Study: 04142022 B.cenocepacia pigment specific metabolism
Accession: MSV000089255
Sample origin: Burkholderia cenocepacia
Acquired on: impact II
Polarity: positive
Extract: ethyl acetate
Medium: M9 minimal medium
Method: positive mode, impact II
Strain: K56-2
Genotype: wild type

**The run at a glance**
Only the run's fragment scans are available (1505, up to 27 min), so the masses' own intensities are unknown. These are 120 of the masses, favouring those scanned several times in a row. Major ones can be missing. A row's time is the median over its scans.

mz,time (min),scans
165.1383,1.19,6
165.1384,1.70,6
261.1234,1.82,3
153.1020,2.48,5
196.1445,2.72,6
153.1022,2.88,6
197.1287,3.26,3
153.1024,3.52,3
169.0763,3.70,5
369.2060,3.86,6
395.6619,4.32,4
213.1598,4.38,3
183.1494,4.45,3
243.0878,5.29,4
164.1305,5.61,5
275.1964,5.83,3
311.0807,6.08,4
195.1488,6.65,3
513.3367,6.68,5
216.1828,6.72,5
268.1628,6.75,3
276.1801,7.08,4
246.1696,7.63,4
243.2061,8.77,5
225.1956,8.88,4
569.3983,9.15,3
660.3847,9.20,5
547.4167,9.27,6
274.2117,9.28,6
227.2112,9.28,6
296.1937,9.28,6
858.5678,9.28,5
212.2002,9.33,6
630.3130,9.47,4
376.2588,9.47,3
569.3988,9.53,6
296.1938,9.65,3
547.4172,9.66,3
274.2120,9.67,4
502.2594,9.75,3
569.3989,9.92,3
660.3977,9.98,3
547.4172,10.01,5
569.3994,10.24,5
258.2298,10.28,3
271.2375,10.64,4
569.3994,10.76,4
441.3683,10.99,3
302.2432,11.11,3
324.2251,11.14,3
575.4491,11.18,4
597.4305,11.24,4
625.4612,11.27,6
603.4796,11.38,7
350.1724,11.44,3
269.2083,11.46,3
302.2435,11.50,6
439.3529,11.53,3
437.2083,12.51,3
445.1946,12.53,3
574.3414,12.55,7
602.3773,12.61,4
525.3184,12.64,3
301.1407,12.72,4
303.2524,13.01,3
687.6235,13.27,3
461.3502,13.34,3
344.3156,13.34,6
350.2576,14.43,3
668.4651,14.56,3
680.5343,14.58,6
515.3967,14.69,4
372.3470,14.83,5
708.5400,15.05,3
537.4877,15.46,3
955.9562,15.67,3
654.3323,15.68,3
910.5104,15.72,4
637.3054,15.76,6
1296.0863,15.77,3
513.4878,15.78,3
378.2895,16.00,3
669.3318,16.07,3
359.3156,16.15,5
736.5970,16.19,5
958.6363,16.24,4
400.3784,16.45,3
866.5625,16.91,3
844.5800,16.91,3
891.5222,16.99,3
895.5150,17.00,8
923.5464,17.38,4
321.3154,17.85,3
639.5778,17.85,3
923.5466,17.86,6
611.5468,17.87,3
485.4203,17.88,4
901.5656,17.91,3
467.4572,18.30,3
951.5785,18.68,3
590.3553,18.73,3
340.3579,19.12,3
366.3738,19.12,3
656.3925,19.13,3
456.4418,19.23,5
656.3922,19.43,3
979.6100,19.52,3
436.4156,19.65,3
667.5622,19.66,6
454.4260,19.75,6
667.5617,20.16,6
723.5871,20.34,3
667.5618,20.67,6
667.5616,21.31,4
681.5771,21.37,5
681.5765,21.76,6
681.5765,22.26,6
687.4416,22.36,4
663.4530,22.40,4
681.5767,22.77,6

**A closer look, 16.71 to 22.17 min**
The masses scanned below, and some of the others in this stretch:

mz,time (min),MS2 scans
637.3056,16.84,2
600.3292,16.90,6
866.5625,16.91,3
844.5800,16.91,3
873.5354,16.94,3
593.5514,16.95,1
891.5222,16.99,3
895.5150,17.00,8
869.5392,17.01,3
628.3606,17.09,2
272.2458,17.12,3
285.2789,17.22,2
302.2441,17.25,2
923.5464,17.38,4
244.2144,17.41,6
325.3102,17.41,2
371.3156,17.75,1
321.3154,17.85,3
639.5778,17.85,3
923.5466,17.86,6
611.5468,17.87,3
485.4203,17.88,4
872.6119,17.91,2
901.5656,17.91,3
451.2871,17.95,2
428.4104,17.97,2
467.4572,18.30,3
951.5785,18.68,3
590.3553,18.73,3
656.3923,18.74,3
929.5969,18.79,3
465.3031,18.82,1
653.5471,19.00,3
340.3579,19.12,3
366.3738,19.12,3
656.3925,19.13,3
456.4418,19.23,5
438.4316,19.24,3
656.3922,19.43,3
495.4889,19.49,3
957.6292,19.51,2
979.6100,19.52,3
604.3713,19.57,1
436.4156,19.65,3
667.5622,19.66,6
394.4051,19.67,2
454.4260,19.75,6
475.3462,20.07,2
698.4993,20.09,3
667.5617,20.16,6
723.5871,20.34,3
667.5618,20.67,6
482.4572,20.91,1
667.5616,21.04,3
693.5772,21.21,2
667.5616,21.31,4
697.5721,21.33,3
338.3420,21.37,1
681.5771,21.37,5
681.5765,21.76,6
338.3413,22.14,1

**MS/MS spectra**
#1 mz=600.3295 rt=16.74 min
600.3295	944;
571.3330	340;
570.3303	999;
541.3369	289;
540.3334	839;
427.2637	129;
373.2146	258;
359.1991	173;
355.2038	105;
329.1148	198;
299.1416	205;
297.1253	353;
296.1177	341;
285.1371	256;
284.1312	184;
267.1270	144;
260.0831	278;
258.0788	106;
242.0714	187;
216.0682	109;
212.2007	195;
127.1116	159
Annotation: Small ions: 127.1116 C8H15O+.

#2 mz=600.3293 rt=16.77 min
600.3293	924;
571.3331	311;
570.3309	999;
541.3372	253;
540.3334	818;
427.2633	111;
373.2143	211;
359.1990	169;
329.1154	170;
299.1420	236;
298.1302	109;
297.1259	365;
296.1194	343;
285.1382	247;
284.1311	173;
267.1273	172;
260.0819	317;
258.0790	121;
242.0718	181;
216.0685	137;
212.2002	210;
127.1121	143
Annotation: Small ions: 127.1121 C8H15O+.

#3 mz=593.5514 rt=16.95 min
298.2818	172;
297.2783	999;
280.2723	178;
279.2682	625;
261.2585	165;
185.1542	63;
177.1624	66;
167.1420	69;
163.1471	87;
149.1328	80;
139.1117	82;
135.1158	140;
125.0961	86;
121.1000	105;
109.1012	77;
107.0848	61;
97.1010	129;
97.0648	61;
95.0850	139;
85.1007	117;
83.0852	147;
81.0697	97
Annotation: Ion formula C38H73O4+; adduct and structure open. (p = 0.98).
Annotated peaks: 81.0697 = C6H9+; 83.0852 = C6H11+; 85.1007 = C6H13+; 95.0850 = C7H11+; 97.0648 = C6H9O+; 97.1010 = C7H13+; 107.0848 = C8H11+; 109.1012 = C8H13+; 121.1000 = C9H13+; 125.0961 = C8H13O+; 135.1158 = C10H15+; 139.1117 = C9H15O+; 149.1328 = C11H17+; 163.1471 = C12H19+; 167.1420 = C11H19O+; 177.1624 = C13H21+; 279.2682 = C19H35O+; 297.2783 = C19H37O2+

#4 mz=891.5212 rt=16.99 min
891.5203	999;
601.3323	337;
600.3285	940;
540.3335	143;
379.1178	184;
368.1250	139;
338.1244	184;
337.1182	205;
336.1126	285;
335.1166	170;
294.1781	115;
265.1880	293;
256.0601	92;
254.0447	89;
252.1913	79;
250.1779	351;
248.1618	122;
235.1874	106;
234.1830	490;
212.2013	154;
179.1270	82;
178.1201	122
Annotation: Unassigned.

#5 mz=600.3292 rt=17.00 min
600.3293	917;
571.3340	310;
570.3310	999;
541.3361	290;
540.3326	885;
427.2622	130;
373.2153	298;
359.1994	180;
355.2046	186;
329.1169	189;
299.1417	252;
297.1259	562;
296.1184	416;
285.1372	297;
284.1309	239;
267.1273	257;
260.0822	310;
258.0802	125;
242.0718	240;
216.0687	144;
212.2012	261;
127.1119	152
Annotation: Small ions: 127.1119 C8H15O+.

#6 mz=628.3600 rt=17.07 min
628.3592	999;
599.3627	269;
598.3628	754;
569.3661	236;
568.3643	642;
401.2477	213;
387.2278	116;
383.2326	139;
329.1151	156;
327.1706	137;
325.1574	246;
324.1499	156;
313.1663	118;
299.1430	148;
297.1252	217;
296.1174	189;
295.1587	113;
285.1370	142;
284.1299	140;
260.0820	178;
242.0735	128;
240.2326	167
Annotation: Unassigned.

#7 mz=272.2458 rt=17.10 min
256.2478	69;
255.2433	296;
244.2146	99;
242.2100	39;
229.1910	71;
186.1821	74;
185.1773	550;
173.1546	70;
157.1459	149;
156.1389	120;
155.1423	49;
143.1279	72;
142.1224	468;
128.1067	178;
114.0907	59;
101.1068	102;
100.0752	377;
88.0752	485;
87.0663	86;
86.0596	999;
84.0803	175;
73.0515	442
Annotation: Small ions: 101.1068 C5H13N2+.

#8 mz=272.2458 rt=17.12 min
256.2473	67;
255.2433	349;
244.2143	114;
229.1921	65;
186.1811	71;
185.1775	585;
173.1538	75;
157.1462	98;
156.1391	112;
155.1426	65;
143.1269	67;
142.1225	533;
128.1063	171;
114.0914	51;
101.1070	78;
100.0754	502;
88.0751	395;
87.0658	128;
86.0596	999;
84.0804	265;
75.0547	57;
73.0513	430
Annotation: Neutral losses: C2H4 to 244.2143. Small ions: 101.1070 C5H13N2+, 75.0547 C2H7N2O+.

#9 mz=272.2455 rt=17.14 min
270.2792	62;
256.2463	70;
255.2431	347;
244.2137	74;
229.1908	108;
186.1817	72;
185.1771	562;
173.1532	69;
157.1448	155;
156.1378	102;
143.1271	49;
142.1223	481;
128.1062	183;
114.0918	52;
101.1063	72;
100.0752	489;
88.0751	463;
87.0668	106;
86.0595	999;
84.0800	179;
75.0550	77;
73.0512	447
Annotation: Small ions: 75.0550 C2H7N2O+.

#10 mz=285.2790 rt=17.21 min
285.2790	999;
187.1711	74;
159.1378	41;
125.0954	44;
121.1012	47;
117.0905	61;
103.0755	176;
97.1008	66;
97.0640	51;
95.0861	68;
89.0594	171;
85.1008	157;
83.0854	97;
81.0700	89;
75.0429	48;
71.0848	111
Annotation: Tentatively stearic acid, CCCCCCCCCCCCCCCCCC(=O)O or a related isomer (C18H36O2, [M+H]+). (p = 0.55). Class: Fatty Acyls.
Annotated peaks: 71.0848 = C5H11+; 75.0429 = C3H7O2+; 81.0700 = C6H9+; 83.0854 = C6H11+; 85.1008 = C6H13+; 95.0861 = C7H11+; 97.0640 = C6H9O+; 97.1008 = C7H13+; 103.0755 = C5H11O2+; 117.0905 = C6H13O2+; 121.1012 = C9H13+; 125.0954 = C8H13O+; 159.1378 = C9H19O2+; 285.2790 = C18H37O2+ (precursor)

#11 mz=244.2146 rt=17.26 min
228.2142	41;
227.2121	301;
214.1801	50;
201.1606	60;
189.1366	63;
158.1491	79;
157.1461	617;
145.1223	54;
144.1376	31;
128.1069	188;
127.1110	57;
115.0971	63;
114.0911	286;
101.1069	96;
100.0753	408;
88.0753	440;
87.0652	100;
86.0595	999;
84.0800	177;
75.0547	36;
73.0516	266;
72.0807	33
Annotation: Small ions: 101.1069 C5H13N2+.

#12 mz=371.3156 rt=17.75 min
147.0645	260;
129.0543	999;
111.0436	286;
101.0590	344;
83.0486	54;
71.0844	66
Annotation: Level 2: Di(2-ethylhexyl) adipate | C22H42O4 | [M+H]+ | CCCCC(CC)COC(=O)CCCCC(=O)OCC(CC)CCCC.
Annotated peaks: 71.0844 = C5H11+; 83.0486 = C5H7O+; 101.0590 = C5H9O2+; 111.0436 = C6H7O2+; 129.0543 = C6H9O3+; 147.0645 = C6H11O4+

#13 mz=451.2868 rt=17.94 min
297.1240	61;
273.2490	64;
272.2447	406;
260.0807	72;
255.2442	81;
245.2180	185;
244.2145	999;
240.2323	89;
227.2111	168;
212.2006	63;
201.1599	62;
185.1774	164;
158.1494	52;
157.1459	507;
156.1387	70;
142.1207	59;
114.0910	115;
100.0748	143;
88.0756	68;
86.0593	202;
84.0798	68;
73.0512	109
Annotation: Small ions: 156.1387 C9H18NO+, 88.0756 C4H10NO+, 86.0593 C4H8NO+, 84.0798 C5H10N+.

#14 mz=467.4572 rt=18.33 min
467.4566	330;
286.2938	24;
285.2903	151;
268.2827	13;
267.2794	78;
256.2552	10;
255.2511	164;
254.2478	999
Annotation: C29H59N2O2+; most likely C29H58N2O2 as [M+H]+. No structure assigned. (p = 0.92). Class: Fatty Acyls.
Annotated peaks: 254.2478 = C16H32NO+; 267.2794 = C17H35N2+; 285.2903 = C17H37N2O+; 467.4566 = C29H59N2O2+ (precursor)
Candidates for C29H58N2O2 [M+H]+, with the chance of each: CCCCCCCCCCCC(=O)N(C)CCCN(C)C(=O)CCCCCCCCCCC (in silico): 0.21; other: 0.79

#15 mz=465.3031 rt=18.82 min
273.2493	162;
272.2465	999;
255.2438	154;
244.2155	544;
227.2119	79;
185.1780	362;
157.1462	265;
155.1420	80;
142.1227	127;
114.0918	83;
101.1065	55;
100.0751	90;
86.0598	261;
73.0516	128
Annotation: Small ions: 142.1227 C8H16NO+, 114.0918 C6H12NO+, 101.1065 C5H13N2+, 86.0598 C4H8NO+.

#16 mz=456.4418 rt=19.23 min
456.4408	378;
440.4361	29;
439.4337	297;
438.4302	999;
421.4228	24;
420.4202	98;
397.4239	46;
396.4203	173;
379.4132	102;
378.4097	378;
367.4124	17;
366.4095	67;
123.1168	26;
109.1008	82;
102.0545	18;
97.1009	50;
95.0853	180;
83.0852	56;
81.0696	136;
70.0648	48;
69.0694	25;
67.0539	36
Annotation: Likely the lipid Cer 28:0;O2 (C28H57NO3, [M+H]+). (p = 0.85).
Annotated peaks: 70.0648 = C4H8N+; 81.0696 = C6H9+; 83.0852 = C6H11+; 95.0853 = C7H11+; 97.1009 = C7H13+; 109.1008 = C8H13+; 366.4095 = C25H52N+ loss of C3H6O3; 378.4097 = C26H52N+ loss of C2H6O3; 396.4203 = C26H54NO+ loss of C2H4O2; 420.4202 = C28H54NO+ loss of 2 H2O; 438.4302 = C28H56NO2+ loss of H2O; 456.4408 = C28H58NO3+ (precursor)

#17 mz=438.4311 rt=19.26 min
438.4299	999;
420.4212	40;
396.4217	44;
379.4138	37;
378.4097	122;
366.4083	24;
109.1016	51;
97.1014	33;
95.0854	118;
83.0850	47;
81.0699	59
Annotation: Comes out with scan 16, and together they fit one molecule, C28H57NO3, as [M+H]+ there and [M+H-H2O]+ here. So this ion is probably C28H56NO2+.
Annotated peaks: 81.0699 = C6H9+; 83.0850 = C6H11+; 95.0854 = C7H11+; 97.1014 = C7H13+; 109.1016 = C8H13+; 366.4083 = C25H52N+ loss of C3H4O2; 378.4097 = C26H52N+ loss of C2H4O2; 438.4299 = C28H56NO2+ (precursor)

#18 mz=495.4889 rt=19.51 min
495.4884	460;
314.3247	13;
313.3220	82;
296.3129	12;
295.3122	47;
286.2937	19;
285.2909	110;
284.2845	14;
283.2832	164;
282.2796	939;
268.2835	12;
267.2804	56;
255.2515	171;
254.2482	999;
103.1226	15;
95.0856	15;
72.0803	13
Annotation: C31H63N2O2+; most likely C31H62N2O2 as [M+H]+. No structure assigned. (p = 0.90). Class: Fatty Acyls.
Annotated peaks: 254.2482 = C16H32NO+; 282.2796 = C18H36NO+; 313.3220 = C19H41N2O+; 495.4884 = C31H63N2O2+ (precursor)
Candidates for C31H62N2O2 [M+H]+, with the chance of each: CCCCCCCCCCCCCC(=O)N(C)CCCN(C)C(=O)CCCCCCCCCCC (in silico): 0.16; other: 0.84

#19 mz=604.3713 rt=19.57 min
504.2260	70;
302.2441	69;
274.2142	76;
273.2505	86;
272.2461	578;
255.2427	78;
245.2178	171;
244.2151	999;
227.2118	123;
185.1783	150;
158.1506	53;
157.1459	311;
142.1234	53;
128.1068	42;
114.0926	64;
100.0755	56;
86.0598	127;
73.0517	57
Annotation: Small ions: 100.0755 C5H10NO+, 86.0598 C4H8NO+.

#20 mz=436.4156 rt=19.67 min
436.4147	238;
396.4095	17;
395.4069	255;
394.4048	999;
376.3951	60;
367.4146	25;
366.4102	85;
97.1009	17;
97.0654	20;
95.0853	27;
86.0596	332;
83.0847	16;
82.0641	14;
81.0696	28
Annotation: Ion formula C28H54NO2+; adduct and structure open. Another ion of the same compound would help confirm this. (p = 0.91).
Annotated peaks: 86.0596 = C4H8NO+; 366.4102 = C25H52N+ loss of C3H2O2; 394.4048 = C26H52NO+ loss of C2H2O; 436.4147 = C28H54NO2+ (precursor)

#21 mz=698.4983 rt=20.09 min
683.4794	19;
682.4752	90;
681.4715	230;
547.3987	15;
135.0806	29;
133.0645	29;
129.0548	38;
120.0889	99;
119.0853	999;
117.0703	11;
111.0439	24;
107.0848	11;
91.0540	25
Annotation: Tentative composition C42H68NO7+. (p = 0.72).
Annotated peaks: 119.0853 = C9H11+; 681.4715 = C42H65O7+ loss of NH3

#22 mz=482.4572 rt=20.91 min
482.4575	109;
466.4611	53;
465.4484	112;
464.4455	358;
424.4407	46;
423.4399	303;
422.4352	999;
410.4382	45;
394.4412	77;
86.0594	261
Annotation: C30H60NO3+; most likely C30H59NO3 as [M+H]+. No structure assigned. (p = 0.71).
Annotated peaks: 86.0594 = C4H8NO+; 394.4412 = C27H56N+ loss of C3H4O3; 422.4352 = C28H56NO+ loss of C2H4O2; 464.4455 = C30H58NO2+ loss of H2O; 482.4575 = C30H60NO3+ (precursor)

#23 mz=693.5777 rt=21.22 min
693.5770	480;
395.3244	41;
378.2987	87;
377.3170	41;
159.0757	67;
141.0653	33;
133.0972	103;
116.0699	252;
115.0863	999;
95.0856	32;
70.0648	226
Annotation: C41H77N2O6+; most likely C41H76N2O6 as [M+H]+. No structure assigned. (p = 0.95).
Annotated peaks: 70.0648 = C4H8N+; 115.0863 = C5H11N2O+; 116.0699 = C5H10NO2+; 133.0972 = C5H13N2O2+; 159.0757 = C6H11N2O3+; 378.2987 = C23H40NO3+; 395.3244 = C23H43N2O3+; 693.5770 = C41H77N2O6+ (precursor)

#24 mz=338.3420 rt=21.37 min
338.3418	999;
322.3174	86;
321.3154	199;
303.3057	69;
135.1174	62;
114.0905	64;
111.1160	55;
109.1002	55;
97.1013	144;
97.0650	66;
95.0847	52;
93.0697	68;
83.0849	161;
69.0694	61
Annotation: C22H44NO+; most likely C22H43NO as [M+H]+. No structure assigned. (p = 0.91).
Annotated peaks: 69.0694 = C5H9+; 83.0849 = C6H11+; 93.0697 = C7H9+; 95.0847 = C7H11+; 97.0650 = C6H9O+; 97.1013 = C7H13+; 109.1002 = C8H13+; 111.1160 = C8H15+; 114.0905 = C6H12NO+; 321.3154 = C22H41O+ loss of NH3; 338.3418 = C22H44NO+ (precursor)

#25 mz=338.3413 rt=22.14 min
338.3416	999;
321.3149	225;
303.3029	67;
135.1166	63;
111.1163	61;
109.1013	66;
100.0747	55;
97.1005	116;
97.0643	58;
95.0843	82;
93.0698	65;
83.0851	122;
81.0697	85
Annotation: C22H44NO+; most likely C22H43NO as [M+H]+. No structure assigned. (p = 0.94). Class: Fatty Acyls.
Annotated peaks: 81.0697 = C6H9+; 83.0851 = C6H11+; 93.0698 = C7H9+; 95.0843 = C7H11+; 97.0643 = C6H9O+; 97.1005 = C7H13+; 100.0747 = C5H10NO+; 109.1013 = C8H13+; 111.1163 = C8H15+; 135.1166 = C10H15+; 303.3029 = C22H39+ loss of H2O + NH3; 321.3149 = C22H41O+ loss of NH3; 338.3416 = C22H44NO+ (precursor)

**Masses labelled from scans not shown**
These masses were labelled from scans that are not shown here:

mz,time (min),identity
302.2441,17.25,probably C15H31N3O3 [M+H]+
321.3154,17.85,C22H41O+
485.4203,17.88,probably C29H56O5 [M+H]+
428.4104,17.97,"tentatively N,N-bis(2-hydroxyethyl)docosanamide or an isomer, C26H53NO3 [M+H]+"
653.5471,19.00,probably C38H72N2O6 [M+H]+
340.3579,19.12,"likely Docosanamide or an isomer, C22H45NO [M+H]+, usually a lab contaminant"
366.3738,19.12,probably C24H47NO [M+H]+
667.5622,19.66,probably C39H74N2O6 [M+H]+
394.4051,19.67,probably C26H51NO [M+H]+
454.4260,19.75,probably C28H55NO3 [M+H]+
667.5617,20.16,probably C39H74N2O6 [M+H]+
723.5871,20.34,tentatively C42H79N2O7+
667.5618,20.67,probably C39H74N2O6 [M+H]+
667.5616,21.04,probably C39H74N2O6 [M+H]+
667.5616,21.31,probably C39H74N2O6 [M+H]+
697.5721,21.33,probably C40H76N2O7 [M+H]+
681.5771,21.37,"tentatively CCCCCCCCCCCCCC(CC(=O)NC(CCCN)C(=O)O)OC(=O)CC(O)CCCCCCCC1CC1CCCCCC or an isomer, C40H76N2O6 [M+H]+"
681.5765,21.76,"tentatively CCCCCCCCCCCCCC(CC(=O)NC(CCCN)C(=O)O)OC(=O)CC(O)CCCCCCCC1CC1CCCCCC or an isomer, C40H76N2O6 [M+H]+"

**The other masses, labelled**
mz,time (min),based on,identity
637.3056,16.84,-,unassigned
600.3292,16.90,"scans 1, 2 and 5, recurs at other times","unassigned (perhaps background, or a peak's tail)"
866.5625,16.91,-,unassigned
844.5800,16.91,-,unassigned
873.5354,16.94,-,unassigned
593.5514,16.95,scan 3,C38H73O4+
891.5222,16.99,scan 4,unassigned
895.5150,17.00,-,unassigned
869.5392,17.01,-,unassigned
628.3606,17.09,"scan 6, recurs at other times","unassigned (perhaps background, or a peak's tail)"
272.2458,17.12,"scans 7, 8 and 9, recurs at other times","unassigned (perhaps background, or a peak's tail)"
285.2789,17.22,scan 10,"tentatively stearic acid or an isomer, C18H36O2 [M+H]+"
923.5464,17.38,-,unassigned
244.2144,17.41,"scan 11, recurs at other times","unassigned (perhaps background, or a peak's tail)"
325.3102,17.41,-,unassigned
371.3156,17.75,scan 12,"putatively Di(2-ethylhexyl) adipate, C22H42O4 [M+H]+, usually a lab contaminant"
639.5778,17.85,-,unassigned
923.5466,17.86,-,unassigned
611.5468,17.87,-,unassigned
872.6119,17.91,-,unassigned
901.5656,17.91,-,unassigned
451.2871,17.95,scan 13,unassigned
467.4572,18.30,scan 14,probably C29H58N2O2 [M+H]+
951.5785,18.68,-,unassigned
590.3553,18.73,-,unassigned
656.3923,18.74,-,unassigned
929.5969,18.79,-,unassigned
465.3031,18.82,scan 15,unassigned
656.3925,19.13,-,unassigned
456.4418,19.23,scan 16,"likely Cer 28:0;O2, C28H57NO3 [M+H]+"
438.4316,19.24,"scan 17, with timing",probably [M+H-H2O]+ of the molecule that gives 456.4418 (likely Cer 28:0;O2)
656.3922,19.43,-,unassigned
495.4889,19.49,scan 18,probably C31H62N2O2 [M+H]+
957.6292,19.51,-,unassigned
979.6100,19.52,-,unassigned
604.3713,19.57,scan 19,unassigned
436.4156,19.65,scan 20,probably C28H54NO2+
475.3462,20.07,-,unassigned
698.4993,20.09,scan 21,tentatively C42H68NO7+
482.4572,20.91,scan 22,probably C30H59NO3 [M+H]+
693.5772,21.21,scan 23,probably C41H76N2O6 [M+H]+
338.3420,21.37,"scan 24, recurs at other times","probably C22H43NO [M+H]+ (perhaps background, or a peak's tail)"
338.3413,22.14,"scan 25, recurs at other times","probably C22H43NO [M+H]+ (perhaps background, or a peak's tail)"

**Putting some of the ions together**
- At 19.23 min, 2 masses probably come from one molecule, likely Cer 28:0;O2 (C28H57NO3): 456.4418 [M+H]+ and 438.4316 [M+H-H2O]+.